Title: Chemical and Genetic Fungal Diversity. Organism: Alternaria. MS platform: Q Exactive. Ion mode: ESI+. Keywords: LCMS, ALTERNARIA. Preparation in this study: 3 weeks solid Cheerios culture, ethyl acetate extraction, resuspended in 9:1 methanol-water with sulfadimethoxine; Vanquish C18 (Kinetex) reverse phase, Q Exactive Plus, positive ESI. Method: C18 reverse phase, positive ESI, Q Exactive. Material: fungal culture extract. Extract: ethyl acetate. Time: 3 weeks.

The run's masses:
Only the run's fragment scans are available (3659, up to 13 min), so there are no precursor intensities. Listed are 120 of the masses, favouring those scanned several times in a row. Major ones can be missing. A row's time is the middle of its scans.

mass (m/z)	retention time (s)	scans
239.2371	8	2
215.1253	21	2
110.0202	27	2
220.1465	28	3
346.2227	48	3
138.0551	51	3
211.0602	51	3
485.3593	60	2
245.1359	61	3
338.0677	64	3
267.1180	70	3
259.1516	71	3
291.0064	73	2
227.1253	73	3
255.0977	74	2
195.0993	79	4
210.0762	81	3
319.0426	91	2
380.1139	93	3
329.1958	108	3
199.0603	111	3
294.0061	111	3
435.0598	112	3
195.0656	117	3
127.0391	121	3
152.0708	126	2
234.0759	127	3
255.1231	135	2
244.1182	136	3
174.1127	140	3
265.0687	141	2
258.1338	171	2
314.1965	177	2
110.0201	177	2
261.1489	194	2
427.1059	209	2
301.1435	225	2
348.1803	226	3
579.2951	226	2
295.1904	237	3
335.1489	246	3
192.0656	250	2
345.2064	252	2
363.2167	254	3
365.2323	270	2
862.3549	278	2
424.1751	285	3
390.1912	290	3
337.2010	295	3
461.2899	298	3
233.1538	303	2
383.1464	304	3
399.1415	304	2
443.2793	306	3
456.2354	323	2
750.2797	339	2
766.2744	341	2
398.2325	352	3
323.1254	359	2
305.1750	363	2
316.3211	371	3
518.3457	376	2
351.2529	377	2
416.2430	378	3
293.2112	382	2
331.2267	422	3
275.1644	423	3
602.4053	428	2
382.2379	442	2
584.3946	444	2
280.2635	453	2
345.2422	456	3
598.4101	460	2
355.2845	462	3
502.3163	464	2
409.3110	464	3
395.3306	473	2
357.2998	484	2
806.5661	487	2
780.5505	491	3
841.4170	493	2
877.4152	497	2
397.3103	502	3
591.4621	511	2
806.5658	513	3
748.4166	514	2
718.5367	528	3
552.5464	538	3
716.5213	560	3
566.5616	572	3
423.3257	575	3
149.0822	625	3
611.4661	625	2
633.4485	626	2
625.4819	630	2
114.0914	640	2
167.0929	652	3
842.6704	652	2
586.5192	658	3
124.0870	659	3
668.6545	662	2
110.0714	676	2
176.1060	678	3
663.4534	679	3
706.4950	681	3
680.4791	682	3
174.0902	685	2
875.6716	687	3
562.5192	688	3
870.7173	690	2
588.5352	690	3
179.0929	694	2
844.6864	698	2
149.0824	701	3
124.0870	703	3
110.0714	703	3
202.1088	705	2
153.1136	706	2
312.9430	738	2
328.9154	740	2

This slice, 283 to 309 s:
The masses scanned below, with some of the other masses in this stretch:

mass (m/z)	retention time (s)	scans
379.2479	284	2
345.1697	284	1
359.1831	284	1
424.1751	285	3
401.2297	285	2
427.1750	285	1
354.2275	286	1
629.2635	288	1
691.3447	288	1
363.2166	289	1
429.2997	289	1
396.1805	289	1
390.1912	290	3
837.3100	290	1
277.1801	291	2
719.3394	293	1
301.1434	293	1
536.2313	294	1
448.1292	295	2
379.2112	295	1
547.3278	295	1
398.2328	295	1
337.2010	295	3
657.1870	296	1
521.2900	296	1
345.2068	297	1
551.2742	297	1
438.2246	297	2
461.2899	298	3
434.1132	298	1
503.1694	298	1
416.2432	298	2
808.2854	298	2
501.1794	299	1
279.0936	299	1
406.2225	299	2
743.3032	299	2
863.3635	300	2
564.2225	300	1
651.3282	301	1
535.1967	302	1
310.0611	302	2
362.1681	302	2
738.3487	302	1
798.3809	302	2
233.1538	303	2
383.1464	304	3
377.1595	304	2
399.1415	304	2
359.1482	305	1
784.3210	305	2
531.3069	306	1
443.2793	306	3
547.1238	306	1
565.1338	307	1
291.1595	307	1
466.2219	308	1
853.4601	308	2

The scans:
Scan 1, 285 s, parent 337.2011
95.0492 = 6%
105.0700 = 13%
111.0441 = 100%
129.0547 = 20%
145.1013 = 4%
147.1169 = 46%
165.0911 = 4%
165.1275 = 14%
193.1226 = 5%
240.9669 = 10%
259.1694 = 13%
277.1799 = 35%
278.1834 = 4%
Ion C19H29O5+, likely [M+H]+ of C19H28O5; structure open. (p = 0.85).
Fragment ions: m/z 277.1799 C17H25O3+; m/z 259.1694 C17H23O2+; m/z 193.1226 C12H17O2+; m/z 165.1275 C11H17O+; m/z 165.0911 C10H13O2+; m/z 147.1169 C11H15+; m/z 145.1013 C11H13+; m/z 129.0547 C6H9O3+; m/z 111.0441 C6H7O2+; m/z 105.0700 C8H9+; m/z 95.0492 C6H7O+

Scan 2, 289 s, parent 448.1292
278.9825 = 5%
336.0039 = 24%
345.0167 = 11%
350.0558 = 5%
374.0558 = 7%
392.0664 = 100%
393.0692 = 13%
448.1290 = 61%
Likely metal adduct ion. (p = 0.50)

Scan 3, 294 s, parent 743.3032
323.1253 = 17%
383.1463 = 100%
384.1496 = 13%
Ion formula probably C40H48NaO12+. (p = 0.79).
Fragment ions: m/z 383.1463 C20H24NaO6+; m/z 323.1253 C18H20NaO4+

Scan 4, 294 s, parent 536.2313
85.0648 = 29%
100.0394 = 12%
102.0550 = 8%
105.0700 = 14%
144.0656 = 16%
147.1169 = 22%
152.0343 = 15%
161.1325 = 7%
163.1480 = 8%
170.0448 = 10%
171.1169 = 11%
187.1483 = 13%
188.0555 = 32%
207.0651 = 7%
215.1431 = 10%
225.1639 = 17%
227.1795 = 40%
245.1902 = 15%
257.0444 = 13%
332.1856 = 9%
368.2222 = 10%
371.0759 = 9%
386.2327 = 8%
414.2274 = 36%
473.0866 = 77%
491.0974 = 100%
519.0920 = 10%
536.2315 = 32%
Ion formula probably C27H38NO8S+. This scan alone may not settle the call. (p = 0.74).
Fragment ions: m/z 536.2315 precursor; m/z 414.2274 C24H32NO5+; m/z 386.2327 C23H32NO4+; m/z 368.2222 C23H30NO3+; m/z 332.1856 C19H26NO4+; m/z 257.0444 C14H9O5+; m/z 245.1902 C17H25O+; m/z 227.1795 C17H23+; m/z 225.1639 C17H21+; m/z 215.1431 C15H19O+; m/z 207.0651 C11H11O4+; m/z 188.0555 C7H10NO5+; m/z 187.1483 C14H19+; m/z 171.1169 C13H15+; m/z 170.0448 C7H8NO4+; m/z 163.1480 C12H19+; m/z 161.1325 C12H17+; m/z 152.0343 C7H6NO3+; m/z 147.1169 C11H15+; m/z 144.0656 C6H10NO3+; m/z 105.0700 C8H9+; m/z 102.0550 C4H8NO2+; m/z 100.0394 C4H6NO2+; m/z 85.0648 C5H9O+

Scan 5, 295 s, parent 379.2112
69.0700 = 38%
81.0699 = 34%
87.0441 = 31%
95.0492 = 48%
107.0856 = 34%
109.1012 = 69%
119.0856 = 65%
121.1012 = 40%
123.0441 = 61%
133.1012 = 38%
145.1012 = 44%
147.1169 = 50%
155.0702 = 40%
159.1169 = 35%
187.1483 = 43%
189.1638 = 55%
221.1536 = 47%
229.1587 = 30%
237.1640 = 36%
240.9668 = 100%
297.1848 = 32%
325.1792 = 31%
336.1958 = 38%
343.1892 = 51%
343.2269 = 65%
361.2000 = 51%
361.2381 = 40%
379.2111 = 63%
The ion is C21H31O6+. (p = 0.98).
Fragment ions: m/z 379.2111 precursor; m/z 361.2000 C21H29O5+; m/z 325.1792 C21H25O3+; m/z 297.1848 C20H25O2+; m/z 237.1640 C18H21+; m/z 229.1587 C16H21O+; m/z 221.1536 C14H21O2+; m/z 189.1638 C14H21+; m/z 187.1483 C14H19+; m/z 159.1169 C12H15+; m/z 155.0702 C8H11O3+; m/z 147.1169 C11H15+; m/z 145.1012 C11H13+; m/z 133.1012 C10H13+; m/z 123.0441 C7H7O2+; m/z 121.1012 C9H13+; m/z 119.0856 C9H11+; m/z 109.1012 C8H13+; m/z 107.0856 C8H11+; m/z 95.0492 C6H7O+; m/z 87.0441 C4H7O2+; m/z 81.0699 C6H9+; m/z 69.0700 C5H9+

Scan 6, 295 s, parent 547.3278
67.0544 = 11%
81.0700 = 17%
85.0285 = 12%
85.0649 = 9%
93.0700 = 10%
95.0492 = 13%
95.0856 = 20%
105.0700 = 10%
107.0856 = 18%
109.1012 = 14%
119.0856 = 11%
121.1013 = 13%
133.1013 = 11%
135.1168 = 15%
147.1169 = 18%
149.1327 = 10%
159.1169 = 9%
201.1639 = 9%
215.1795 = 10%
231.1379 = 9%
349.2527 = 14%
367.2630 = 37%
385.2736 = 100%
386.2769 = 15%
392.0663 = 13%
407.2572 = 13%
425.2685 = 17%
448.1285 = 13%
Ion C31H47O8+, likely [M+H]+ of C31H46O8; structure open. This scan alone may not settle the call. (p = 0.78).
Fragment ions: m/z 425.2685 C27H37O4+; m/z 385.2736 C25H37O3+; m/z 367.2630 C25H35O2+; m/z 349.2527 C25H33O+; m/z 231.1379 C15H19O2+; m/z 215.1795 C16H23+; m/z 201.1639 C15H21+; m/z 159.1169 C12H15+; m/z 149.1327 C11H17+; m/z 147.1169 C11H15+; m/z 135.1168 C10H15+; m/z 133.1013 C10H13+; m/z 121.1013 C9H13+; m/z 119.0856 C9H11+; m/z 109.1012 C8H13+; m/z 107.0856 C8H11+; m/z 105.0700 C8H9+; m/z 95.0856 C7H11+; m/z 95.0492 C6H7O+; m/z 93.0700 C7H9+; m/z 85.0649 C5H9O+; m/z 85.0285 C4H5O2+; m/z 81.0700 C6H9+; m/z 67.0544 C5H7+

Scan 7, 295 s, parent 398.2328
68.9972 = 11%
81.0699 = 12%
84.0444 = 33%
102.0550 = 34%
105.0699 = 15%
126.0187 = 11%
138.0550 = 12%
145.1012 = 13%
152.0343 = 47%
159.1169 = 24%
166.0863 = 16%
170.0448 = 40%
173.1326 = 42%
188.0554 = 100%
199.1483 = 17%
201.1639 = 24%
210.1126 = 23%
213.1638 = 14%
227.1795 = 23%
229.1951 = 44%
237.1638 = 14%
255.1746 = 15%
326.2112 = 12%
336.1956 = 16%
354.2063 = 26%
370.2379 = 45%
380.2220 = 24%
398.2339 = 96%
Ion C24H32NO4+, likely [M+H]+ of C24H31NO4; structure open. (p = 0.92). Likely class: Pyrrolines.
Structure candidates for C24H31NO4 [M+H]+, most likely first: Altercrasin E, CC=CC1C=C2C=CC3CC(C)CCC3C2(C)C(=O)C12C(=O)NC(C(C)O)C2=O 0.15; CC=CC=CC1C=CC2CC(C)C=CC2C1(C)C(O)=C1C(=O)NC(C(C)O)C1=O (in silico) 0.10; something else 0.75
Fragment ions: m/z 398.2339 precursor; m/z 380.2220 C24H30NO3+; m/z 370.2379 C23H32NO3+; m/z 354.2063 C22H28NO3+; m/z 336.1956 C22H26NO2+; m/z 326.2112 C21H28NO2+; m/z 255.1746 C18H23O+; m/z 237.1638 C18H21+; m/z 229.1951 C17H25+; m/z 227.1795 C17H23+; m/z 213.1638 C16H21+; m/z 210.1126 C11H16NO3+; m/z 201.1639 C15H21+; m/z 199.1483 C15H19+; m/z 173.1326 C13H17+; m/z 170.0448 C7H8NO4+; m/z 166.0863 C9H12NO2+; m/z 159.1169 C12H15+; m/z 152.0343 C7H6NO3+; m/z 145.1012 C11H13+; m/z 138.0550 C7H8NO2+; m/z 126.0187 C5H4NO3+; m/z 105.0699 C8H9+; m/z 102.0550 C4H8NO2+; m/z 84.0444 C4H6NO+; m/z 81.0699 C6H9+; m/z 68.9972 C3HO2+

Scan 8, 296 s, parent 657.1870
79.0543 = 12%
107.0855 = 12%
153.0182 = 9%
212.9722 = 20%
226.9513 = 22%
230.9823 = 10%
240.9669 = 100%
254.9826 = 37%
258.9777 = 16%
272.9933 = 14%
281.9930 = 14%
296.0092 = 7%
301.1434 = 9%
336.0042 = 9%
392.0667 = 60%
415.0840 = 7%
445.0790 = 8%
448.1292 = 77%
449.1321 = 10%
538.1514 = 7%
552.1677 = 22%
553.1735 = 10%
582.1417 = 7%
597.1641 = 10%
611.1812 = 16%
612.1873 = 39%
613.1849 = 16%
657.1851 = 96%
Losses from the precursor: CH2O2 to 611.1812. Fragments with one fitting formula: 107.0855 C8H11+, 79.0543 C6H7+.

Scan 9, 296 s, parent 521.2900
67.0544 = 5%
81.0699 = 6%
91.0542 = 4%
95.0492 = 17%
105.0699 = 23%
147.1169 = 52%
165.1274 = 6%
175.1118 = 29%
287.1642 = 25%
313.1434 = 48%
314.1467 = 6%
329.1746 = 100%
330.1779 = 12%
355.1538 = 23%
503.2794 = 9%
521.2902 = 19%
Ion formula probably C32H41O6+. (p = 0.79).
Fragment ions: m/z 521.2902 precursor; m/z 503.2794 C32H39O5+; m/z 355.1538 C21H23O5+; m/z 329.1746 C20H25O4+; m/z 313.1434 C19H21O4+; m/z 287.1642 C18H23O3+; m/z 175.1118 C12H15O+; m/z 165.1274 C11H17O+; m/z 147.1169 C11H15+; m/z 105.0699 C8H9+; m/z 95.0492 C6H7O+; m/z 91.0542 C7H7+; m/z 81.0699 C6H9+; m/z 67.0544 C5H7+

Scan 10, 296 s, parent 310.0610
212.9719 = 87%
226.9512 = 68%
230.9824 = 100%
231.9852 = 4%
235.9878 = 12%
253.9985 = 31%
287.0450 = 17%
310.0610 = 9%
Likely inorganic or metal-containing ion. (p = 0.80)

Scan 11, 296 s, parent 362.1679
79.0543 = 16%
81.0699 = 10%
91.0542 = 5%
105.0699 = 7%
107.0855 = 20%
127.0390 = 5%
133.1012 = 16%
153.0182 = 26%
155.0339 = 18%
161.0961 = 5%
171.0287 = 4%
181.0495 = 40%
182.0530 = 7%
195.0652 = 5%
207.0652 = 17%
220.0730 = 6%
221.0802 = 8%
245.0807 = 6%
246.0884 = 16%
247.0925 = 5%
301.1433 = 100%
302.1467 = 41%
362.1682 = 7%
Ion C20H25O6+, likely [M+H]+ of C20H24O6; structure open. What was isolated is the M+1 isotope of that ion. (p = 0.80)

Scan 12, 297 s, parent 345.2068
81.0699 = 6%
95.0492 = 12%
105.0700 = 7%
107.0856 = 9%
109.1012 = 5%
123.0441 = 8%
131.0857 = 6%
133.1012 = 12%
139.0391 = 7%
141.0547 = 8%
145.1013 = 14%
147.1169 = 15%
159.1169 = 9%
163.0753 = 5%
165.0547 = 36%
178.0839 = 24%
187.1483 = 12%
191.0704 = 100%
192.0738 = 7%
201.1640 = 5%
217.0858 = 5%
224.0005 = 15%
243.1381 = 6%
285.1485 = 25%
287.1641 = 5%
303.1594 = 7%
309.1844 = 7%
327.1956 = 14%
Ion formula probably C21H29O4+. (p = 0.76).
Fragment ions: m/z 327.1956 C21H27O3+; m/z 309.1844 C21H25O2+; m/z 303.1594 C18H23O4+; m/z 287.1641 C18H23O3+; m/z 285.1485 C18H21O3+; m/z 243.1381 C16H19O2+; m/z 217.0858 C13H13O3+; m/z 201.1640 C15H21+; m/z 191.0704 C11H11O3+; m/z 187.1483 C14H19+; m/z 165.0547 C9H9O3+; m/z 163.0753 C10H11O2+; m/z 159.1169 C12H15+; m/z 147.1169 C11H15+; m/z 145.1013 C11H13+; m/z 141.0547 C7H9O3+; m/z 139.0391 C7H7O3+; m/z 133.1012 C10H13+; m/z 131.0857 C10H11+; m/z 123.0441 C7H7O2+; m/z 109.1012 C8H13+; m/z 107.0856 C8H11+; m/z 105.0700 C8H9+; m/z 95.0492 C6H7O+; m/z 81.0699 C6H9+

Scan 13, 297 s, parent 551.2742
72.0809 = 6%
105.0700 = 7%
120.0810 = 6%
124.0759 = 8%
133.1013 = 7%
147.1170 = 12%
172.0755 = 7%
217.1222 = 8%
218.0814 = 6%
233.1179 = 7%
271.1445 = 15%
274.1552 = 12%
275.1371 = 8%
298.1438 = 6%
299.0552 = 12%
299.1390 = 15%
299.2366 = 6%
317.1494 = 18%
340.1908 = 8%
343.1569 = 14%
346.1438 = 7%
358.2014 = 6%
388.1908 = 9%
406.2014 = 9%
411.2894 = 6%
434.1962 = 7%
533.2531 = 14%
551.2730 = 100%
Ion C31H39N2O7+, likely [M+H]+ of C31H38N2O7; structure open. (p = 0.76).
Fragment ions: m/z 551.2730 precursor; m/z 434.1962 C26H28NO5+; m/z 406.2014 C25H28NO4+; m/z 388.1908 C25H26NO3+; m/z 358.2014 C21H28NO4+; m/z 346.1438 C22H20NO3+; m/z 343.1569 C23H21NO2+•; m/z 340.1908 C21H26NO3+; m/z 317.1494 C17H21N2O4+; m/z 299.2366 C21H31O+; m/z 299.1390 C17H19N2O3+; m/z 299.0552 C16H11O6+; m/z 298.1438 C18H20NO3+; m/z 271.1445 C16H19N2O2+; m/z 233.1179 C14H17O3+; m/z 218.0814 C12H12NO3+; m/z 217.1222 C14H17O2+; m/z 172.0755 C11H10NO+; m/z 147.1170 C11H15+; m/z 133.1013 C10H13+; m/z 124.0759 C7H10NO+; m/z 120.0810 C8H10N+; m/z 105.0700 C8H9+; m/z 72.0809 C4H10N+

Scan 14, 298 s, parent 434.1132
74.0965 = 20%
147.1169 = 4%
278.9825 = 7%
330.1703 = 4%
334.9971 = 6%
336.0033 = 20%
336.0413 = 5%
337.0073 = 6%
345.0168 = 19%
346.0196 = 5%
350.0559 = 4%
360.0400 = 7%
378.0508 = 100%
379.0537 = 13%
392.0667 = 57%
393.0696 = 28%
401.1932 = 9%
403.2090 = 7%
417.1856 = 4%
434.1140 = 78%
Losses from the precursor: C3H6 to 392.0667, C4H8 to 378.0508. Fragments with one fitting formula: 74.0965 C4H12N+.

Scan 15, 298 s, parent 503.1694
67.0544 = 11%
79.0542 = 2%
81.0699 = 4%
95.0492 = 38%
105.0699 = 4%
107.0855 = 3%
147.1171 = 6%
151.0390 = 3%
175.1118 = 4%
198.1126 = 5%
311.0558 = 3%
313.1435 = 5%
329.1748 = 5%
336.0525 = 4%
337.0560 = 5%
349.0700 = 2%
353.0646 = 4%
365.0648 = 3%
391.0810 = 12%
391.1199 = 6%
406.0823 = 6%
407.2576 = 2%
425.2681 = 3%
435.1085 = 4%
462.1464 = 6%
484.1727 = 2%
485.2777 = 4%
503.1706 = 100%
Fragments with one fitting formula: 147.1171 C11H15+, 107.0855 C8H11+, 105.0699 C8H9+, 95.0492 C6H7O+, 81.0699 C6H9+, 79.0542 C6H7+, 67.0544 C5H7+.

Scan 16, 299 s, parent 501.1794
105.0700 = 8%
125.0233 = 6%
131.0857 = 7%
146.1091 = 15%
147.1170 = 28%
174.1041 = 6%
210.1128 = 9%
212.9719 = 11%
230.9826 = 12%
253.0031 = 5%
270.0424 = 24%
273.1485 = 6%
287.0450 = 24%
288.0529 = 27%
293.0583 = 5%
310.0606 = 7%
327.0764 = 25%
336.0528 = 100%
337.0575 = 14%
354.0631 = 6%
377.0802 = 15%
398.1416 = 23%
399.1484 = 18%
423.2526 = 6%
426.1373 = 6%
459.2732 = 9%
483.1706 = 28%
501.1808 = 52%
Fragments with one fitting formula: 147.1170 C11H15+, 131.0857 C10H11+, 125.0233 C6H5O3+, 105.0700 C8H9+.

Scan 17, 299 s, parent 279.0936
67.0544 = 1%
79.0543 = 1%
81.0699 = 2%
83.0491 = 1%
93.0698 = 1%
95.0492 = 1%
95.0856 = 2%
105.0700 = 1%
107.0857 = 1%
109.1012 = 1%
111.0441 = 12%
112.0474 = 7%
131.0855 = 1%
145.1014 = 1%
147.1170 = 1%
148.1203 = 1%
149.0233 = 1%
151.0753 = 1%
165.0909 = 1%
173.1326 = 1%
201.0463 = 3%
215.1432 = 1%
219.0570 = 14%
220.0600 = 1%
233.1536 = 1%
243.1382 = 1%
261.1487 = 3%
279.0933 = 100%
Ion formula probably C18H16OP+. This scan alone may not settle the call.

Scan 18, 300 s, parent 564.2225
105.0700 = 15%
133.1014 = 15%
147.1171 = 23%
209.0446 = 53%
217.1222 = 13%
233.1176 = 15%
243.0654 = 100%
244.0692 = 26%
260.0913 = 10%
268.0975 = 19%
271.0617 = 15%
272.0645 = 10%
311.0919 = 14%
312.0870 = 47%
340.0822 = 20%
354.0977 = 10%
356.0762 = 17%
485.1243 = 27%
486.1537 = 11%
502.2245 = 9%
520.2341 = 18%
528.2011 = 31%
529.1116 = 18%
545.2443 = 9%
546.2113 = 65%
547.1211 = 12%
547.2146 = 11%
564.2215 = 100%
The ion is C31H34NO9+. (p = 0.93).
Fragment ions: m/z 564.2215 precursor; m/z 546.2113 C31H32NO8+; m/z 528.2011 C31H30NO7+; m/z 520.2341 C30H34NO7+; m/z 502.2245 C30H32NO6+; m/z 486.1537 C28H24NO7+; m/z 356.0762 C18H14NO7+; m/z 354.0977 C19H16NO6+; m/z 340.0822 C18H14NO6+; m/z 312.0870 C17H14NO5+; m/z 311.0919 C18H15O5+; m/z 268.0975 C16H14NO3+; m/z 260.0913 C14H14NO4+; m/z 243.0654 C14H11O4+; m/z 233.1176 C14H17O3+; m/z 217.1222 C14H17O2+; m/z 209.0446 C10H9O5+; m/z 147.1171 C11H15+; m/z 133.1014 C10H13+; m/z 105.0700 C8H9+

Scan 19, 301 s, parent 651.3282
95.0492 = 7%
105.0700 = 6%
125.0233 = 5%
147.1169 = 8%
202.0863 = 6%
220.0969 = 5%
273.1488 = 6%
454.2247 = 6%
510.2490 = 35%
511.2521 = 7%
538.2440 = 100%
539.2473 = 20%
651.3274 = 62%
Fragments with one fitting formula: 147.1169 C11H15+, 105.0700 C8H9+, 95.0492 C6H7O+.

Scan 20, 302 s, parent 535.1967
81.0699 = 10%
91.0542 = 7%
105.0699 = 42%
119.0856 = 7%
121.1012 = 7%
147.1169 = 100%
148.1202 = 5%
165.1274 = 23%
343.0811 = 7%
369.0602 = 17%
Ion formula probably C30H31O9+. (p = 0.65).
Fragment ions: m/z 369.0602 C19H13O8+; m/z 343.0811 C18H15O7+; m/z 165.1274 C11H17O+; m/z 147.1169 C11H15+; m/z 121.1012 C9H13+; m/z 119.0856 C9H11+; m/z 105.0699 C8H9+; m/z 91.0542 C7H7+; m/z 81.0699 C6H9+

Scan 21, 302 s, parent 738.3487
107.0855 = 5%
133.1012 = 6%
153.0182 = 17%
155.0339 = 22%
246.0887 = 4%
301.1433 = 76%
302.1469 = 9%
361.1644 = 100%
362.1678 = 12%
Ion formula probably C40H52NO12+. This ion alone may not settle the call. (p = 0.73).
Fragment ions: m/z 361.1644 C20H25O6+; m/z 301.1433 C18H21O4+; m/z 155.0339 C7H7O4+; m/z 153.0182 C7H5O4+; m/z 133.1012 C10H13+; m/z 107.0855 C8H11+

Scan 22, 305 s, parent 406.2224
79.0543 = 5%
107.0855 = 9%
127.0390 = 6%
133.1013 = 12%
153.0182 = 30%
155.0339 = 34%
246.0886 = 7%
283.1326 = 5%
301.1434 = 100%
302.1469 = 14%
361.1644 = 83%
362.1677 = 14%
Ion formula probably C22H32NO6+. (p = 0.79).
Fragment ions: m/z 361.1644 C20H25O6+; m/z 301.1434 C18H21O4+; m/z 155.0339 C7H7O4+; m/z 153.0182 C7H5O4+; m/z 133.1013 C10H13+; m/z 127.0390 C6H7O3+; m/z 107.0855 C8H11+; m/z 79.0543 C6H7+

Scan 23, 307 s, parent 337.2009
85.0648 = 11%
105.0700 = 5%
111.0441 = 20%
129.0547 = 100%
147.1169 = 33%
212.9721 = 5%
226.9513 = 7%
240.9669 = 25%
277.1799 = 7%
Ion formula probably C19H29O5+. (p = 0.77).
Fragment ions: m/z 277.1799 C17H25O3+; m/z 147.1169 C11H15+; m/z 129.0547 C6H9O3+; m/z 111.0441 C6H7O2+; m/z 105.0700 C8H9+; m/z 85.0648 C5H9O+

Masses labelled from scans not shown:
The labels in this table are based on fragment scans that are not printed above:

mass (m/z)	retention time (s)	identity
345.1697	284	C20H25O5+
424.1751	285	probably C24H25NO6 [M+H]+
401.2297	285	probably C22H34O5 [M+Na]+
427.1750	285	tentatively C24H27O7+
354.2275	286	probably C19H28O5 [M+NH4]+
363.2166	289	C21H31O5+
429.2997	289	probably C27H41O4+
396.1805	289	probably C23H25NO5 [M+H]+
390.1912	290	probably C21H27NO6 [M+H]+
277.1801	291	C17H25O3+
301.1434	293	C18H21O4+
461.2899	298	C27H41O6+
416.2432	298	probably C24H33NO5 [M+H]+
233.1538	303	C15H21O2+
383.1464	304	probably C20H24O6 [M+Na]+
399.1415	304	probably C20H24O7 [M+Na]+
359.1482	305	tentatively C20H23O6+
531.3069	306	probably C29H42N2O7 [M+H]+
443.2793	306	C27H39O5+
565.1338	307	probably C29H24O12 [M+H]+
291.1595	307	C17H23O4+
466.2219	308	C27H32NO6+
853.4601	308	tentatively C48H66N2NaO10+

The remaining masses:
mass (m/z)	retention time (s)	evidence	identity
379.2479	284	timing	probably [M+H]+ of the molecule that gives 401.2297 (C22H34O5)
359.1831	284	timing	probably [M+Na]+ of the molecule that gives 354.2275 (C19H28O5)
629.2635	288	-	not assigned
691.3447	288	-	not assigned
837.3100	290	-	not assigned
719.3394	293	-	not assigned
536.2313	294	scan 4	tentatively C27H38NO8S+
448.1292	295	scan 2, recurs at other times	probably a metal adduct ion (perhaps background, or a peak's tail)
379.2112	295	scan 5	C21H31O6+
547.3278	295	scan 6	probably C31H46O8 [M+H]+
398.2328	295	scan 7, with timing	probably [M+H-H2O]+ of the molecule that gives 416.2432 (C24H33NO5)
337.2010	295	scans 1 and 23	probably C19H28O5 [M+H]+
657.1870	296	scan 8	not assigned
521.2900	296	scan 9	tentatively C32H41O6+
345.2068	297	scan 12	tentatively C21H29O4+
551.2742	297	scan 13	probably C31H38N2O7 [M+H]+
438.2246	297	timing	probably [M+Na]+ of the molecule that gives 416.2432 (C24H33NO5)
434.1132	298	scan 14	not assigned
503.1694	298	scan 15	not assigned
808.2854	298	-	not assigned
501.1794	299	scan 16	not assigned
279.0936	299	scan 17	tentatively C18H16OP+
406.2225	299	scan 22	tentatively C22H32NO6+
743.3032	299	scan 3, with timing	probably [2M+Na]+ of the molecule that gives 383.1464 (C20H24O6)
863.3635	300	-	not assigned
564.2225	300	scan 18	C31H34NO9+
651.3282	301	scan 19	not assigned
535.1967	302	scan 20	tentatively C30H31O9+
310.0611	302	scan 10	probably an inorganic or metal-containing ion
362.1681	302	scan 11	perhaps an isotope peak of C20H25O6+
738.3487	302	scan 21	tentatively C40H52NO12+
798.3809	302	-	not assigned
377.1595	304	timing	probably [M+H]+ of the molecule that gives 399.1415 (C20H24O7)
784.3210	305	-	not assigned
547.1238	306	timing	probably [M+H-H2O]+ of the molecule that gives 565.1338 (C29H24O12)

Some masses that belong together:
- At 285 s, 2 masses probably come from one molecule, C22H34O5: 401.2297 [M+Na]+ and 379.2479 [M+H]+.
- At 286 s, 2 masses probably come from one molecule, C19H28O5: 354.2275 [M+NH4]+ and 359.1831 [M+Na]+.
- At 298 s, 3 masses probably come from one molecule, C24H33NO5: 416.2432 [M+H]+, 438.2246 [M+Na]+ and 398.2328 [M+H-H2O]+.
- At 304 s, 2 masses probably come from one molecule, C20H24O6: 383.1464 [M+Na]+ and 743.3032 [2M+Na]+.
- At 304 s, 2 masses probably come from one molecule, C20H24O7: 399.1415 [M+Na]+ and 377.1595 [M+H]+.
- At 307 s, 2 masses probably come from one molecule, C29H24O12: 565.1338 [M+H]+ and 547.1238 [M+H-H2O]+.